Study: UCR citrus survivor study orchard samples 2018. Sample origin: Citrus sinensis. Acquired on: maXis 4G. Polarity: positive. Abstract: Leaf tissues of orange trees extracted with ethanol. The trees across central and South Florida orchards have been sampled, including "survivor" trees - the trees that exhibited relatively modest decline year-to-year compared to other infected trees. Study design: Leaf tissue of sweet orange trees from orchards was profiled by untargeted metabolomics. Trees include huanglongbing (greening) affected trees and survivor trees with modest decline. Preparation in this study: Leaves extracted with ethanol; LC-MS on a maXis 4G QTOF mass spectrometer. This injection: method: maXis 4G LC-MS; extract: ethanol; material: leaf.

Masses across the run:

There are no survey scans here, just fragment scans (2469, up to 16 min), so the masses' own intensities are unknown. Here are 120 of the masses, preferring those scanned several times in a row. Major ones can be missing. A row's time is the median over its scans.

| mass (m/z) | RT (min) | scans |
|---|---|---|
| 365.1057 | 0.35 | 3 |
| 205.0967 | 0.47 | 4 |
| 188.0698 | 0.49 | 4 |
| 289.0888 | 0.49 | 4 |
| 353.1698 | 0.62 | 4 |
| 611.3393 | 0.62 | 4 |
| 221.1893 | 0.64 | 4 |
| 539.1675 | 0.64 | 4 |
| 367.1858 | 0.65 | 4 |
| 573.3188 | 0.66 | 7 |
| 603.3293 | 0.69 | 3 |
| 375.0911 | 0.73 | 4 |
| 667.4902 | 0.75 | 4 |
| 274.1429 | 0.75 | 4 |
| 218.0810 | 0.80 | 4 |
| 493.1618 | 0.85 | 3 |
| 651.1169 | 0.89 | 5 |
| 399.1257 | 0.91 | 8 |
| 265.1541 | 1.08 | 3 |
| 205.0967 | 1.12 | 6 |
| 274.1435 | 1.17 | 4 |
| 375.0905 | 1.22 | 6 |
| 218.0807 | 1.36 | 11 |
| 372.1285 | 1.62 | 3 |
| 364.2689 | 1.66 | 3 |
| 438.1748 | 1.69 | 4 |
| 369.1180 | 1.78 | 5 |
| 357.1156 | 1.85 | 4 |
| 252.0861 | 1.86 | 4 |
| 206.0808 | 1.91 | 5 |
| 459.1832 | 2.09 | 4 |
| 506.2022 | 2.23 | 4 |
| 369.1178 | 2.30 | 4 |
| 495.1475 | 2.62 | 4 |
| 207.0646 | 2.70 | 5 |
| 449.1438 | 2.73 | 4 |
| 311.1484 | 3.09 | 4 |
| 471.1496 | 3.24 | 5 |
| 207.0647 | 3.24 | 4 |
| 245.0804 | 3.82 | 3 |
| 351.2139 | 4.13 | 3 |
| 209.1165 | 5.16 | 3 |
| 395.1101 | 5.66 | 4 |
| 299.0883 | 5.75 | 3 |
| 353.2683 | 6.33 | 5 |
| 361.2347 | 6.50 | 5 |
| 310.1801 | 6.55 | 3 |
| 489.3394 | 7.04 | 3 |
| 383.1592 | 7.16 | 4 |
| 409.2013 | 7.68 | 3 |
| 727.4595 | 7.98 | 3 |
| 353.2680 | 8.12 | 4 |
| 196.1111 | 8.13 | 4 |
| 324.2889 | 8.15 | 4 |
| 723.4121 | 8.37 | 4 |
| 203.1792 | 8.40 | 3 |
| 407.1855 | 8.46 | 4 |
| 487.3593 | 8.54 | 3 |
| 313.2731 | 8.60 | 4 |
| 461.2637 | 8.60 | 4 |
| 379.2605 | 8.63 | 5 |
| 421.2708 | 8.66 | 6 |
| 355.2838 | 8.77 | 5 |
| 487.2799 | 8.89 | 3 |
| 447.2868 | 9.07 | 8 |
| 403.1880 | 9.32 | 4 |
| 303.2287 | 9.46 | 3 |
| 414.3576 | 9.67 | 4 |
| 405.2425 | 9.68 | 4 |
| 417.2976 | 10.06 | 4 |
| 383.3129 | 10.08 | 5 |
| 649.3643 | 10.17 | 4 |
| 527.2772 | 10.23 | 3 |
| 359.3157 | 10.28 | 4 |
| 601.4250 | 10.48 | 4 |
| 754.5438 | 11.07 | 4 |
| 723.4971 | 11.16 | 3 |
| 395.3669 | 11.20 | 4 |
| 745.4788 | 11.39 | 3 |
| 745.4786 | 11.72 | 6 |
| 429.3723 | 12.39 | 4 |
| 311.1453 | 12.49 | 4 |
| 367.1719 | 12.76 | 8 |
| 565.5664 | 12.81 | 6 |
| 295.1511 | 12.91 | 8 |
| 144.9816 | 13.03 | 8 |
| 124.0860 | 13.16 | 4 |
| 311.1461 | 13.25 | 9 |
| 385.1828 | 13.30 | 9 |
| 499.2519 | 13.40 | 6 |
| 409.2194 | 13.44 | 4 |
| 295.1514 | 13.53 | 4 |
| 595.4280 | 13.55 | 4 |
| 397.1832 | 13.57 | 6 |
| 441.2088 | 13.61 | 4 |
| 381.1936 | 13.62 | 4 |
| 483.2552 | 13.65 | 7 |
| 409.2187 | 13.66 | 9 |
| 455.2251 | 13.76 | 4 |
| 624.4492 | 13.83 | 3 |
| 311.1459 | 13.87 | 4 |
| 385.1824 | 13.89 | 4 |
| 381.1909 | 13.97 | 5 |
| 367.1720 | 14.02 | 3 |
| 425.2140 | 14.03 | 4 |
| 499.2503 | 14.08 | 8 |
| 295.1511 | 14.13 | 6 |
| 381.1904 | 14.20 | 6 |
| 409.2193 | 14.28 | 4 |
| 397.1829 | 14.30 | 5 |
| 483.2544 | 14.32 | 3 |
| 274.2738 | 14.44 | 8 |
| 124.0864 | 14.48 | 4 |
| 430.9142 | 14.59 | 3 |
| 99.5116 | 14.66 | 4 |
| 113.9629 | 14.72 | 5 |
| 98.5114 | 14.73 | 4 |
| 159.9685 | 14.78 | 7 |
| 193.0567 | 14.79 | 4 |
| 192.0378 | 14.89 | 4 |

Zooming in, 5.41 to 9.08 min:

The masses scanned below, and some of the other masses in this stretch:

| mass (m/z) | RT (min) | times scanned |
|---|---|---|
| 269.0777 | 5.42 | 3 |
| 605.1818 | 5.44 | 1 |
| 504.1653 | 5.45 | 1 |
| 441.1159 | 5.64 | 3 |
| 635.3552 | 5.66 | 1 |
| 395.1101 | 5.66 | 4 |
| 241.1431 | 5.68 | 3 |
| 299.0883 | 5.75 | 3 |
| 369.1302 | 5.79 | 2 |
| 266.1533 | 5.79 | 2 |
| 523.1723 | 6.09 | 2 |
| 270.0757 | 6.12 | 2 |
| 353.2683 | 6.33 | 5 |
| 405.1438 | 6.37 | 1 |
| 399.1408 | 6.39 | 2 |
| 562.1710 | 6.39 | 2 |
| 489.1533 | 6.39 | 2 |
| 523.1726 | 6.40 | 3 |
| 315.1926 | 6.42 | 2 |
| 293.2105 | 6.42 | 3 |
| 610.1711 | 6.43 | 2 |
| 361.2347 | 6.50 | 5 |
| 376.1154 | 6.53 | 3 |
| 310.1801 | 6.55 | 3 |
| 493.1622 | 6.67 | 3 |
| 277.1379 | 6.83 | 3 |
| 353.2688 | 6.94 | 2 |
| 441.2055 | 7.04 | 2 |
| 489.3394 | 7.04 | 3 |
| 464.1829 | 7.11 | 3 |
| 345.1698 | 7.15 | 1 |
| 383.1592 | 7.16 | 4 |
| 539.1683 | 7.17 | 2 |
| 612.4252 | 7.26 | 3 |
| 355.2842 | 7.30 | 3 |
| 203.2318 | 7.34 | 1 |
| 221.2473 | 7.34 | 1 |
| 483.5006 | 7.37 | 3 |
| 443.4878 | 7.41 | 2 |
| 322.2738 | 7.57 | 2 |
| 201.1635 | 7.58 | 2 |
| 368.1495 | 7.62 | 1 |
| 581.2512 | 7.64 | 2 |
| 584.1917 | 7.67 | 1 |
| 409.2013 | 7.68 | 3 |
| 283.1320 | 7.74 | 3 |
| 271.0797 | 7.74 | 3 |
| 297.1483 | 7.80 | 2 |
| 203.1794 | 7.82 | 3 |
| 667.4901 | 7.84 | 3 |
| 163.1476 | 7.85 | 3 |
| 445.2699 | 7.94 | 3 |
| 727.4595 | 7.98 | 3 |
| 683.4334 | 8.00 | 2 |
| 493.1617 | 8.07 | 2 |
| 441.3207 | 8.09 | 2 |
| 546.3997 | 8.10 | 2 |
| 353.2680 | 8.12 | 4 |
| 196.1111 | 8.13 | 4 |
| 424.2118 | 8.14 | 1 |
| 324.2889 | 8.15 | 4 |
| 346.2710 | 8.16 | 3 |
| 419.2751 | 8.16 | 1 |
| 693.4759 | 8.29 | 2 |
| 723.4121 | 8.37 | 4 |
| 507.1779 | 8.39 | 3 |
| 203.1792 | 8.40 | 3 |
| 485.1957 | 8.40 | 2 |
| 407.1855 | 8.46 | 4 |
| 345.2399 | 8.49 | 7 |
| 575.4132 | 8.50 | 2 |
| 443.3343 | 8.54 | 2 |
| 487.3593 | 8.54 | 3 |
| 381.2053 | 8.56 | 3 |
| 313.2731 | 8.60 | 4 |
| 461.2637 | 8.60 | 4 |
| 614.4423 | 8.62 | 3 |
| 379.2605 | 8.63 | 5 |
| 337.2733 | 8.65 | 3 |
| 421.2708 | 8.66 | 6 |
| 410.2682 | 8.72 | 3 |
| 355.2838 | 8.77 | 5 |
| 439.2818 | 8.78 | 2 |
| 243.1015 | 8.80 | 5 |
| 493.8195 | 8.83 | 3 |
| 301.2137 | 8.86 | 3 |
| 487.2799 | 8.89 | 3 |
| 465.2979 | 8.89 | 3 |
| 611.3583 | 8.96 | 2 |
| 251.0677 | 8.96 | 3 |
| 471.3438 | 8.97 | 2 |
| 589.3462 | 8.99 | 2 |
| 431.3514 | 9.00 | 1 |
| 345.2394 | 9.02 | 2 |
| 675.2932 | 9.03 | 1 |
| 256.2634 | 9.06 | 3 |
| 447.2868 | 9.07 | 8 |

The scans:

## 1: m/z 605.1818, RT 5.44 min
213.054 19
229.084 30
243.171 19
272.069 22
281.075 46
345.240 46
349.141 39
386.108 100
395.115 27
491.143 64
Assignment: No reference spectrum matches. No formula scored well. Neutral losses: C12H20O10 to 281.075.

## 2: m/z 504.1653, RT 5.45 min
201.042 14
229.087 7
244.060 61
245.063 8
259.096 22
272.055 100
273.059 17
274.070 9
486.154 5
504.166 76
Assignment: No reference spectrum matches. Tentative formulas, best first: C25H30NO8S+, score 0.12.

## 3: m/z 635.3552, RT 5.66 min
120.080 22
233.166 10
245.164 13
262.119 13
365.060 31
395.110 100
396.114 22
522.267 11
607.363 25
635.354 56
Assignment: Best ion formula, uncertain: C34H47N6O6+.
Peaks:
  120.080: C8H10N+
  245.164: C15H21N2O+
  365.060: C16H9N6O5+
  395.110: C18H15N6O5+
  522.267: C28H36N5O5+
  635.354: C34H47N6O6+ precursor
Chance of each structure for C34H46N6O6 [M+H]+:
  CC(C)CC1NC(=O)CNC(=O)C(CC(C)C)NC(=O)C(Cc2ccccc2)NC(=O)CNC(=O)C(Cc2ccccc2)NC1=O: 33%
  none of these: 67%

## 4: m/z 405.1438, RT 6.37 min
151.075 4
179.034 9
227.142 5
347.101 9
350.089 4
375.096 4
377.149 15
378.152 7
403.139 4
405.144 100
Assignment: Best ion formula, uncertain: C23H21N2O5+.
Peaks:
  151.075: C9H11O2+
  179.034: C9H7O4+
  347.101: C20H15N2O4+ loss of C3H6O
  350.089: C19H14N2O5+•
  375.096: C21H15N2O5+ loss of C2H6
  377.149: C22H21N2O4+ loss of CO
  405.144: C23H21N2O5+ precursor

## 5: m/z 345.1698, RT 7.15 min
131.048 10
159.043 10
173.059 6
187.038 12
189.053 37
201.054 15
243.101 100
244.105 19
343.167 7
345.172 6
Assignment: C20H25O5+; most likely C20H24O5 as [M+H]+. No structure assigned.
Peaks:
  131.048: C9H7O+
  159.043: C10H7O2+
  173.059: C11H9O2+
  187.038: C11H7O3+
  189.053: C11H9O3+
  201.054: C12H9O3+
  243.101: C15H15O3+
Chance of each structure for C20H24O5 [M+H]+:
  C=C(C)C(COC(=O)CC(C)C)c1c(OC)ccc2ccc(=O)oc12: 7%
  COc1ccc2ccc(=O)oc2c1CC=C(C)COC(=O)CC(C)C: 5%
  none of these: 88%

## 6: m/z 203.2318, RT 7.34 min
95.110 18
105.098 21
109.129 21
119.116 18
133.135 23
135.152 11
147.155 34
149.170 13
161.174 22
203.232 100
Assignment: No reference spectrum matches. No formula scored well.

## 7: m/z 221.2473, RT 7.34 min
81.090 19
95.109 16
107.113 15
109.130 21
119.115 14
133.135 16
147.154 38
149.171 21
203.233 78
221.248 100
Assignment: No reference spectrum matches. No formula scored well.

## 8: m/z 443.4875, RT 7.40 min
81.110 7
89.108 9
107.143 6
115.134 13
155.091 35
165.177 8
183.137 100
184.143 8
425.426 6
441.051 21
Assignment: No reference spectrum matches. No formula scored well. Low-mass fragments fit 155.091 C6H11N4O+, 89.108 C4H13N2+.

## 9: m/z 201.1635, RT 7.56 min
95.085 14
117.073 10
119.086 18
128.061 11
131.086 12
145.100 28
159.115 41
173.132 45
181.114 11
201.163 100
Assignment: Composition C15H21+; not identified further.
Peaks:
  95.085: C7H11+
  119.086: C9H11+ loss of C6H10
  131.086: C10H11+ loss of C5H10
  145.100: C11H13+ loss of C4H8
  159.115: C12H15+ loss of C3H6
  173.132: C13H17+ loss of C2H4
  201.163: C15H21+ precursor

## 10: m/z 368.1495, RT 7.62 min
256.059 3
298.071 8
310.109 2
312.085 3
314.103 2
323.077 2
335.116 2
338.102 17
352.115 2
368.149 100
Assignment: C21H22NO5+; most likely C21H21NO5 as [M+H]+. No structure assigned.
Peaks:
  256.059: C14H10NO4+
  298.071: C16H12NO5+ loss of C5H10
  312.085: C17H14NO5+ loss of C4H8
  335.116: C20H17NO4+•
  338.102: C19H16NO5+ loss of C2H6
  352.115: C20H18NO5+ loss of CH4
  368.149: C21H22NO5+ precursor

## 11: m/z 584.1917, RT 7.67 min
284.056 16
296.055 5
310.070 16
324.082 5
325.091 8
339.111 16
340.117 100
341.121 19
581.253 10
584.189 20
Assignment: [M+H]+ of C33H29NO9; a weak lead is Cn1c2c(OC3c4c(ccc5ccc(=O)oc45)OC(C)(C)C3O)c(O)ccc2c(=O)c2c(O)cc3c(c21)C=CC(C)(C)O3 or something close to it.
Peaks:
  284.056: C15H10NO5+
  296.055: C16H10NO5+
  310.070: C17H12NO5+
  325.091: C15H17O8+
  340.117: C19H18NO5+
  584.189: C33H30NO9+ precursor
Chance of each structure for C33H29NO9 [M+H]+:
  Cn1c2c(OC3c4c(ccc5ccc(=O)oc45)OC(C)(C)C3O)c(O)ccc2c(=O)c2c(O)cc3c(c21)C=CC(C)(C)O3: 41%
  none of these: 59%

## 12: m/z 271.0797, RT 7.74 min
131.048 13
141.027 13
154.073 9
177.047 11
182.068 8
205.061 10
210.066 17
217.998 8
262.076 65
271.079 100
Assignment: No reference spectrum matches. No formula scored well.

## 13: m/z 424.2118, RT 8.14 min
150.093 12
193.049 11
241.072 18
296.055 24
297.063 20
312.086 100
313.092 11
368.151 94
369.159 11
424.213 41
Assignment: C25H30NO5+; most likely C25H29NO5 as [M+H]+. No structure assigned.
Peaks:
  193.049: C10H9O4+
  241.072: C14H11NO3+•
  296.055: C16H10NO5+
  297.063: C16H11NO5+•
  312.086: C17H14NO5+
  424.213: C25H30NO5+ precursor
Chance of each structure for C25H29NO5 [M+H]+:
  COc1c(O)c(CC=C(C)C)c(O)c2c(=O)c3c(CC=C(C)C)ccc(O)c3n(C)c12: 13%
  none of these: 87%

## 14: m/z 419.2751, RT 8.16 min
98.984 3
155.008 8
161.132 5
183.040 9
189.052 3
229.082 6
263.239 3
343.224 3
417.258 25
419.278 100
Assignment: Best ion formula, uncertain: C23H40NaO5+. This ion alone may not settle the call.

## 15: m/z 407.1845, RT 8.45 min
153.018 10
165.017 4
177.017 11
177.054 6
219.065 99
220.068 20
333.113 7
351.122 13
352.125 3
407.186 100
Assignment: C25H27O5+; most likely C25H26O5 as [M+H]+. No structure assigned.
Peaks:
  153.018: C7H5O4+
  177.017: C9H5O4+
  177.054: C10H9O3+
  219.065: C12H11O4+
  351.122: C21H19O5+ loss of C4H8
  407.186: C25H27O5+ precursor
Chance of each structure for C25H26O5 [M+H]+:
  CC(C)=CCc1cccc(C2CC(=O)c3c(O)cc4c(c3O2)C=CC(C)(C)O4)c1O: 8%
  CC(C)=CCc1cc(C2CC(=O)c3c(O)cc4c(c3O2)C=CC(C)(C)O4)ccc1O: 5%
  none of these: 87%

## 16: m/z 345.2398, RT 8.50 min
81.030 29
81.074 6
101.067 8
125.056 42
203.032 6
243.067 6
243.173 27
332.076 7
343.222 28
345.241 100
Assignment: Best ion formula, uncertain: C20H34NaO3+.
Peaks:
  81.030: C3H6NaO+
  125.056: C5H10NaO2+
  243.173: C17H23O+
  345.241: C20H34NaO3+ precursor

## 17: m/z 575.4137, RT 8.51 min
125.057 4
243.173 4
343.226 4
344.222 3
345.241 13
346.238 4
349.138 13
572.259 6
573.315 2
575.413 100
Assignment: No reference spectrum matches. No formula scored well.

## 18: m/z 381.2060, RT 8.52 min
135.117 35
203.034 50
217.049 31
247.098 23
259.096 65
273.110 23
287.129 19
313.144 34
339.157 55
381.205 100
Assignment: C24H29O4+; most likely C24H28O4 as [M+H]+. No structure assigned.
Peaks:
  135.117: C10H15+
  203.034: C11H7O4+
  217.049: C12H9O4+
  259.096: C15H15O4+
  273.110: C16H17O4+
  313.144: C19H21O4+ loss of C5H8
  339.157: C21H23O4+ loss of C3H6
  381.205: C24H29O4+ precursor
Chance of each structure for C24H28O4 [M+H]+:
  Kinocoumarin, C=CC(C)(C)C1=Cc2c(c(C(C)(C)C=C)c3oc(=O)ccc3c2O)OC1(C)C: 8%
  Clausarin, C=CC(C)(C)c1cc2c(O)c3c(c(C(C)(C)C=C)c2oc1=O)OC(C)(C)C=C3: 6%
  none of these: 86%

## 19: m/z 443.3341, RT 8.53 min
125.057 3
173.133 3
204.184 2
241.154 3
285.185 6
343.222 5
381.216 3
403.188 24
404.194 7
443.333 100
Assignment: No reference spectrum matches. No formula scored well. Low-mass fragments fit 173.133 C13H17+.

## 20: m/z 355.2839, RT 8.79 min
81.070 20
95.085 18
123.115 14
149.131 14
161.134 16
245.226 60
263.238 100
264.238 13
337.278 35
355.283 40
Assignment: Composition C21H39O4+; not identified further.

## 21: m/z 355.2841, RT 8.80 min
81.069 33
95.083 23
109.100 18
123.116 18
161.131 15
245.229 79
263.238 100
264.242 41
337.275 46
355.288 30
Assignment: Composition C21H39O4+; not identified further.

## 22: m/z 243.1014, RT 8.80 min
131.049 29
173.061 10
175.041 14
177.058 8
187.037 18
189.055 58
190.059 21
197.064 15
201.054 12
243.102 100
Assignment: Composition C15H15O3+; not identified further. This scan alone may not settle the call.

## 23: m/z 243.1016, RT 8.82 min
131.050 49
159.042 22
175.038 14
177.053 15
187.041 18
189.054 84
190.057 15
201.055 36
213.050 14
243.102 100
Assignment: Composition C15H15O3+; not identified further. This scan alone may not settle the call.
Peaks:
  175.038: C10H7O3+ loss of C5H8
  177.053: C10H9O3+ loss of C5H6
  189.054: C11H9O3+ loss of C4H6
  201.055: C12H9O3+ loss of C3H6
  243.102: C15H15O3+ precursor
Chance of each structure for C15H16O4 [M+H-H2O]+:
  Micromarin F, COc1ccc2ccc(=O)oc2c1CC=C(C)CO: 12%
  Auraptenol, C=C(C)C(O)Cc1c(OC)ccc2ccc(=O)oc12: 8%
  none of these: 80%

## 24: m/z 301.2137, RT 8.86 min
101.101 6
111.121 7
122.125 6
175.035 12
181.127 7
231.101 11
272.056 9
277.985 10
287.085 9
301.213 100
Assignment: Composition C18H30NaO2+; not identified further. This ion alone may not settle the call.

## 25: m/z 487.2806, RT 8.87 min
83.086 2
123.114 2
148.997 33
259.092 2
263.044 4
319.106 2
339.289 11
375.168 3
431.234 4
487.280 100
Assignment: [M+Na]+ of C23H45O7P; a weak lead is CCCCCCCCC=CCCCCCCCC(=O)OCC(O)COP(=O)(O)OCC or something close to it. This scan alone may not settle the call.
Peaks:
  83.086: C6H11+
  148.997: C2H7NaO4P+
  339.289: C21H39O3+
  487.280: C23H45NaO7P+ precursor
Chance of each structure for C23H45O7P [M+Na]+:
  CCCCCCCCC=CCCCCCCCC(=O)OCC(O)COP(=O)(O)OCC: 37%
  CCCCCCCCC=CCCCCCCCC(=O)OCC(O)COP(=O)(OC)OC: 20%
  none of these: 43%

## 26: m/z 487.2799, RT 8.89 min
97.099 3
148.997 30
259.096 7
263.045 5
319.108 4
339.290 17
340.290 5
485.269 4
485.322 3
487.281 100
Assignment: Composition C23H45NaO7P+; not identified further. This scan alone may not settle the call.

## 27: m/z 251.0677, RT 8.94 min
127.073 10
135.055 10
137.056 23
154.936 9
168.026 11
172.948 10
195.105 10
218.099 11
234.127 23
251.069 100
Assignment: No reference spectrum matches. No formula scored well.

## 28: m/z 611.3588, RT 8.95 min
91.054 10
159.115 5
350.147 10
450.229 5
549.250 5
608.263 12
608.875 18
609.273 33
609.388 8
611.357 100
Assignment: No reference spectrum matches. No formula scored well. Low-mass fragments fit 91.054 C7H7+. Commonly read as 91.054 (benzyl or tropylium), though other structures fit.

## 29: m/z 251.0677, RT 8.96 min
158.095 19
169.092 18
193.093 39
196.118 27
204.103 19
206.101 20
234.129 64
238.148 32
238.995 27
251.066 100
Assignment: Best ion formula, uncertain: C14H12NaO3+. This scan alone may not settle the call.

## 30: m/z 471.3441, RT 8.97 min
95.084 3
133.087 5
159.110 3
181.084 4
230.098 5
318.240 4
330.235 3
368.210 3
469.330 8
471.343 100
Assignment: Best ion formula, uncertain: C30H47O4+. This scan alone may not settle the call.

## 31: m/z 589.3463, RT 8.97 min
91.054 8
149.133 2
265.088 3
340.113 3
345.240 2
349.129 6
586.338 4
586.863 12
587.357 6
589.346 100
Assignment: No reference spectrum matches. No formula scored well. Low-mass fragments fit 91.054 C7H7+. Commonly read as 91.054 (benzyl or tropylium), though other structures fit.

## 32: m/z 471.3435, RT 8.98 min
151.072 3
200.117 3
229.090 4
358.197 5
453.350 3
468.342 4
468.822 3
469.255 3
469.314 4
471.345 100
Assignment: Best ion formula, uncertain: C30H47O4+. This scan alone may not settle the call.

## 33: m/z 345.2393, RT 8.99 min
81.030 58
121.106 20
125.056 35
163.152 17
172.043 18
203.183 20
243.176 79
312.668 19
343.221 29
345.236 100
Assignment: Best ion formula, uncertain: C20H34NaO3+. This scan alone may not settle the call. Much of the strong signal is not assigned to this ion.

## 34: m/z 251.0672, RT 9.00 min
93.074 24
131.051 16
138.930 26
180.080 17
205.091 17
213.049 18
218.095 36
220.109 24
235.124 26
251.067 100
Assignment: Best ion formula, uncertain: C14H12NaO3+. This scan alone may not settle the call. Much of the strong signal is not assigned to this ion.

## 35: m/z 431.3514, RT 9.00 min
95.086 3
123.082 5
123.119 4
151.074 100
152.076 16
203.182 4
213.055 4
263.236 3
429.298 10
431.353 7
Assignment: Composition C28H47O3+; not identified further.
Peaks:
  151.074: C9H11O2+
  431.353: C28H47O3+ precursor

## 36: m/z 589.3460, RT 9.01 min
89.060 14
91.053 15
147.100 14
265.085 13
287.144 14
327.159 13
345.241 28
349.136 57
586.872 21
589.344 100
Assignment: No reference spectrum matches. No formula scored well. Low-mass fragments fit 91.053 C7H7+, 89.060 C4H9O2+. Commonly read as 91.053 (benzyl or tropylium), 89.060 (polyethylene glycol unit), though other structures fit.

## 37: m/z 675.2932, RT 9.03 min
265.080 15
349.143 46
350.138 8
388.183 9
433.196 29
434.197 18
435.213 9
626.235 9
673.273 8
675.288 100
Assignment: Best ion formula, uncertain: C40H44NaO8+. This scan alone may not settle the call.
Peaks:
  349.143: C22H21O4+
  675.288: C40H44NaO8+ precursor

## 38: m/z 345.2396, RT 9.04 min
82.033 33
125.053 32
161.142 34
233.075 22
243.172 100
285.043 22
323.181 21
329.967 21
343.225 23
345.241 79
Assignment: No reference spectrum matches. No formula scored well.

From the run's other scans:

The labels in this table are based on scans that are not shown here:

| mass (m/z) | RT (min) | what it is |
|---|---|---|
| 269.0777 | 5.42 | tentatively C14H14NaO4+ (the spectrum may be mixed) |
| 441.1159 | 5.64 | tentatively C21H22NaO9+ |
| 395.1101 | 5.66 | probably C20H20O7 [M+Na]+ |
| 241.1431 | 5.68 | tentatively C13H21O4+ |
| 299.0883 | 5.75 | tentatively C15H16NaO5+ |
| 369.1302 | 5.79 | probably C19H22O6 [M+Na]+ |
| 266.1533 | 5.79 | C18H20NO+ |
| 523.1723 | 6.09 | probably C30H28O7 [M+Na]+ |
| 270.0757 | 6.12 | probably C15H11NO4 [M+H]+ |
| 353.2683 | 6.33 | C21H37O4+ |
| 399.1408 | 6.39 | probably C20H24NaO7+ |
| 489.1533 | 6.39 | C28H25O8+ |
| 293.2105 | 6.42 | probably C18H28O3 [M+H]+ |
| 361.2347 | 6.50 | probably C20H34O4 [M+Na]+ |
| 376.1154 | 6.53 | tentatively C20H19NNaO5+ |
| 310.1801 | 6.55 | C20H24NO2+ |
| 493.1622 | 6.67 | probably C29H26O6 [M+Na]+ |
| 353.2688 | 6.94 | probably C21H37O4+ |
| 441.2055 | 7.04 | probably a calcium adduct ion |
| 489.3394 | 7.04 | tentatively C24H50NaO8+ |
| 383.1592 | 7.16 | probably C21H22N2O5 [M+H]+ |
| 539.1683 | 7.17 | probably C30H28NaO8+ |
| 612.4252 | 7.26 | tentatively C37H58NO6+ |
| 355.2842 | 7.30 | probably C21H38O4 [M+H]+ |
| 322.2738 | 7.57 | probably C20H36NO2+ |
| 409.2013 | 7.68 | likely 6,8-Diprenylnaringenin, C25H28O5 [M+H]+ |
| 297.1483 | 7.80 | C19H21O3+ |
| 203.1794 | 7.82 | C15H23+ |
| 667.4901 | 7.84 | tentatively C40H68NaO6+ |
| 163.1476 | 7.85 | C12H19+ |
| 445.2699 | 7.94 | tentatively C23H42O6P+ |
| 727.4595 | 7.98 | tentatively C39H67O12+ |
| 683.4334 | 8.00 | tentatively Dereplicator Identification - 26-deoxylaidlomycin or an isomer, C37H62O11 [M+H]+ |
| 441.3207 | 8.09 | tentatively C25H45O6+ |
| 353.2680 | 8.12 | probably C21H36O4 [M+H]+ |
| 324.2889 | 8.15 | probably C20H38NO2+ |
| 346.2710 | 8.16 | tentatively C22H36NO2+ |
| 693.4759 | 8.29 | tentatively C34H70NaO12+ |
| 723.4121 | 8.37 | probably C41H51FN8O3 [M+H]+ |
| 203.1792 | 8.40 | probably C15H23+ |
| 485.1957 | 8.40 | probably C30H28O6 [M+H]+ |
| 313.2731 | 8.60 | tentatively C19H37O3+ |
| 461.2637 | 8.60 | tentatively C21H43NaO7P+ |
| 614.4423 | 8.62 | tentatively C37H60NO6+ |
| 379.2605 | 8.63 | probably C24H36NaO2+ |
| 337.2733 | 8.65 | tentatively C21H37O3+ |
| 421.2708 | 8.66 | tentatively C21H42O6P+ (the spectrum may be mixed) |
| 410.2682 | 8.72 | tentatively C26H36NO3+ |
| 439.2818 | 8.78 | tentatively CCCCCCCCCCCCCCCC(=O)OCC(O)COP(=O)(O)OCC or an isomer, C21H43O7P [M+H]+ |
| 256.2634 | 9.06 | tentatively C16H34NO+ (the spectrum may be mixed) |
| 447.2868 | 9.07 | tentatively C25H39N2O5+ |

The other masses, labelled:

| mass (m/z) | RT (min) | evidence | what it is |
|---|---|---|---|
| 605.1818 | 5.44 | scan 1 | not assigned |
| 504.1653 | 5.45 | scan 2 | not assigned |
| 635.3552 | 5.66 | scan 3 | tentatively C34H47N6O6+ |
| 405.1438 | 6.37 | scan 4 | tentatively C23H21N2O5+ |
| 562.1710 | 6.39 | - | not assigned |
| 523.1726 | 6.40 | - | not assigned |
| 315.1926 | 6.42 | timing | probably [M+Na]+ of the molecule that gives 293.2105 (C18H28O3) |
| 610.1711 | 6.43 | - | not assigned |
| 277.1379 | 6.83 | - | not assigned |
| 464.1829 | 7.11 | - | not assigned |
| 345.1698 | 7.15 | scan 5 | probably C20H24O5 [M+H]+ |
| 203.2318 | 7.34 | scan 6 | not assigned |
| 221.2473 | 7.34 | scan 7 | not assigned |
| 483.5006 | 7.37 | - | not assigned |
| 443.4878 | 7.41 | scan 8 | not assigned |
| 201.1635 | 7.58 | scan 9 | C15H21+ |
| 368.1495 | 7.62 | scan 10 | probably C21H21NO5 [M+H]+ |
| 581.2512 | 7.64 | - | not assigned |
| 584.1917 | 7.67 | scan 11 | tentatively Cn1c2c(OC3c4c(ccc5ccc(=O)oc45)OC(C)(C)C3O)c(O)ccc2c(=O)c2c(O)cc3c(c21)C=CC(C)(C)O3 or an isomer, C33H29NO9 [M+H]+ |
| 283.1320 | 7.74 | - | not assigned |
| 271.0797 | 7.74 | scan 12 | not assigned |
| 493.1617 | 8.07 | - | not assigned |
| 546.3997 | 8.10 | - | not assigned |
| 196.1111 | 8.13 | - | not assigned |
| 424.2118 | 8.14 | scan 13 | probably C25H29NO5 [M+H]+ |
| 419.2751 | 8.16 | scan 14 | tentatively C23H40NaO5+ |
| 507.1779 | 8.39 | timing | probably [M+Na]+ of the molecule that gives 485.1957 (C30H28O6) |
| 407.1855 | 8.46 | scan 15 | probably C25H26O5 [M+H]+ |
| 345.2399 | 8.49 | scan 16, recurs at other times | tentatively C20H34NaO3+ (perhaps background, or a peak's tail) |
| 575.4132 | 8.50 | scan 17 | not assigned |
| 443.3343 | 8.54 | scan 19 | not assigned |
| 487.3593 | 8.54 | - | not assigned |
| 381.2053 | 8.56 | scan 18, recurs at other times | probably C24H28O4 [M+H]+ (perhaps background, or a peak's tail) |
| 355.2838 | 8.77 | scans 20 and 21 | probably C21H39O4+ |
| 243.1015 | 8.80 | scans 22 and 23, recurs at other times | probably C15H15O3+ (perhaps background, or a peak's tail) |
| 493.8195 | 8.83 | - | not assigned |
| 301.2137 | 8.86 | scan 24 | probably C18H30NaO2+ |
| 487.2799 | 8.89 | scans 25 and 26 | tentatively CCCCCCCCC=CCCCCCCCC(=O)OCC(O)COP(=O)(O)OCC or an isomer, C23H45O7P [M+Na]+ |
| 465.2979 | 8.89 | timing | probably [M+H]+ of the molecule that gives 487.2799 (tentatively CCCCCCCCC=CCCCCCCCC(=O)OCC(O)COP(=O)(O)OCC or an isomer) |
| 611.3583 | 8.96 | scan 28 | not assigned |
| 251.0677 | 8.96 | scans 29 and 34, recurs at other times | tentatively C14H12NaO3+ (perhaps background, or a peak's tail) |
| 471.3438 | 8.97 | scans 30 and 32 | tentatively C30H47O4+ |
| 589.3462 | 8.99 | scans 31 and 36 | not assigned |
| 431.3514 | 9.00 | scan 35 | C28H47O3+ |
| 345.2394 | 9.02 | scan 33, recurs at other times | tentatively C20H34NaO3+ (the spectrum may be mixed) (perhaps background, or a peak's tail) |
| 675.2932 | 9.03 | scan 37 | tentatively C40H44NaO8+ |

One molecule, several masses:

- At 6.42 min, 2 masses probably come from one molecule, C18H28O3: 293.2105 [M+H]+ and 315.1926 [M+Na]+.
- At 8.40 min, 2 masses probably come from one molecule, C30H28O6: 485.1957 [M+H]+ and 507.1779 [M+Na]+.
- At 8.89 min, 2 masses probably come from one molecule, tentatively CCCCCCCCC=CCCCCCCCC(=O)OCC(O)COP(=O)(O)OCC or an isomer (C23H45O7P): 487.2799 [M+Na]+ and 465.2979 [M+H]+.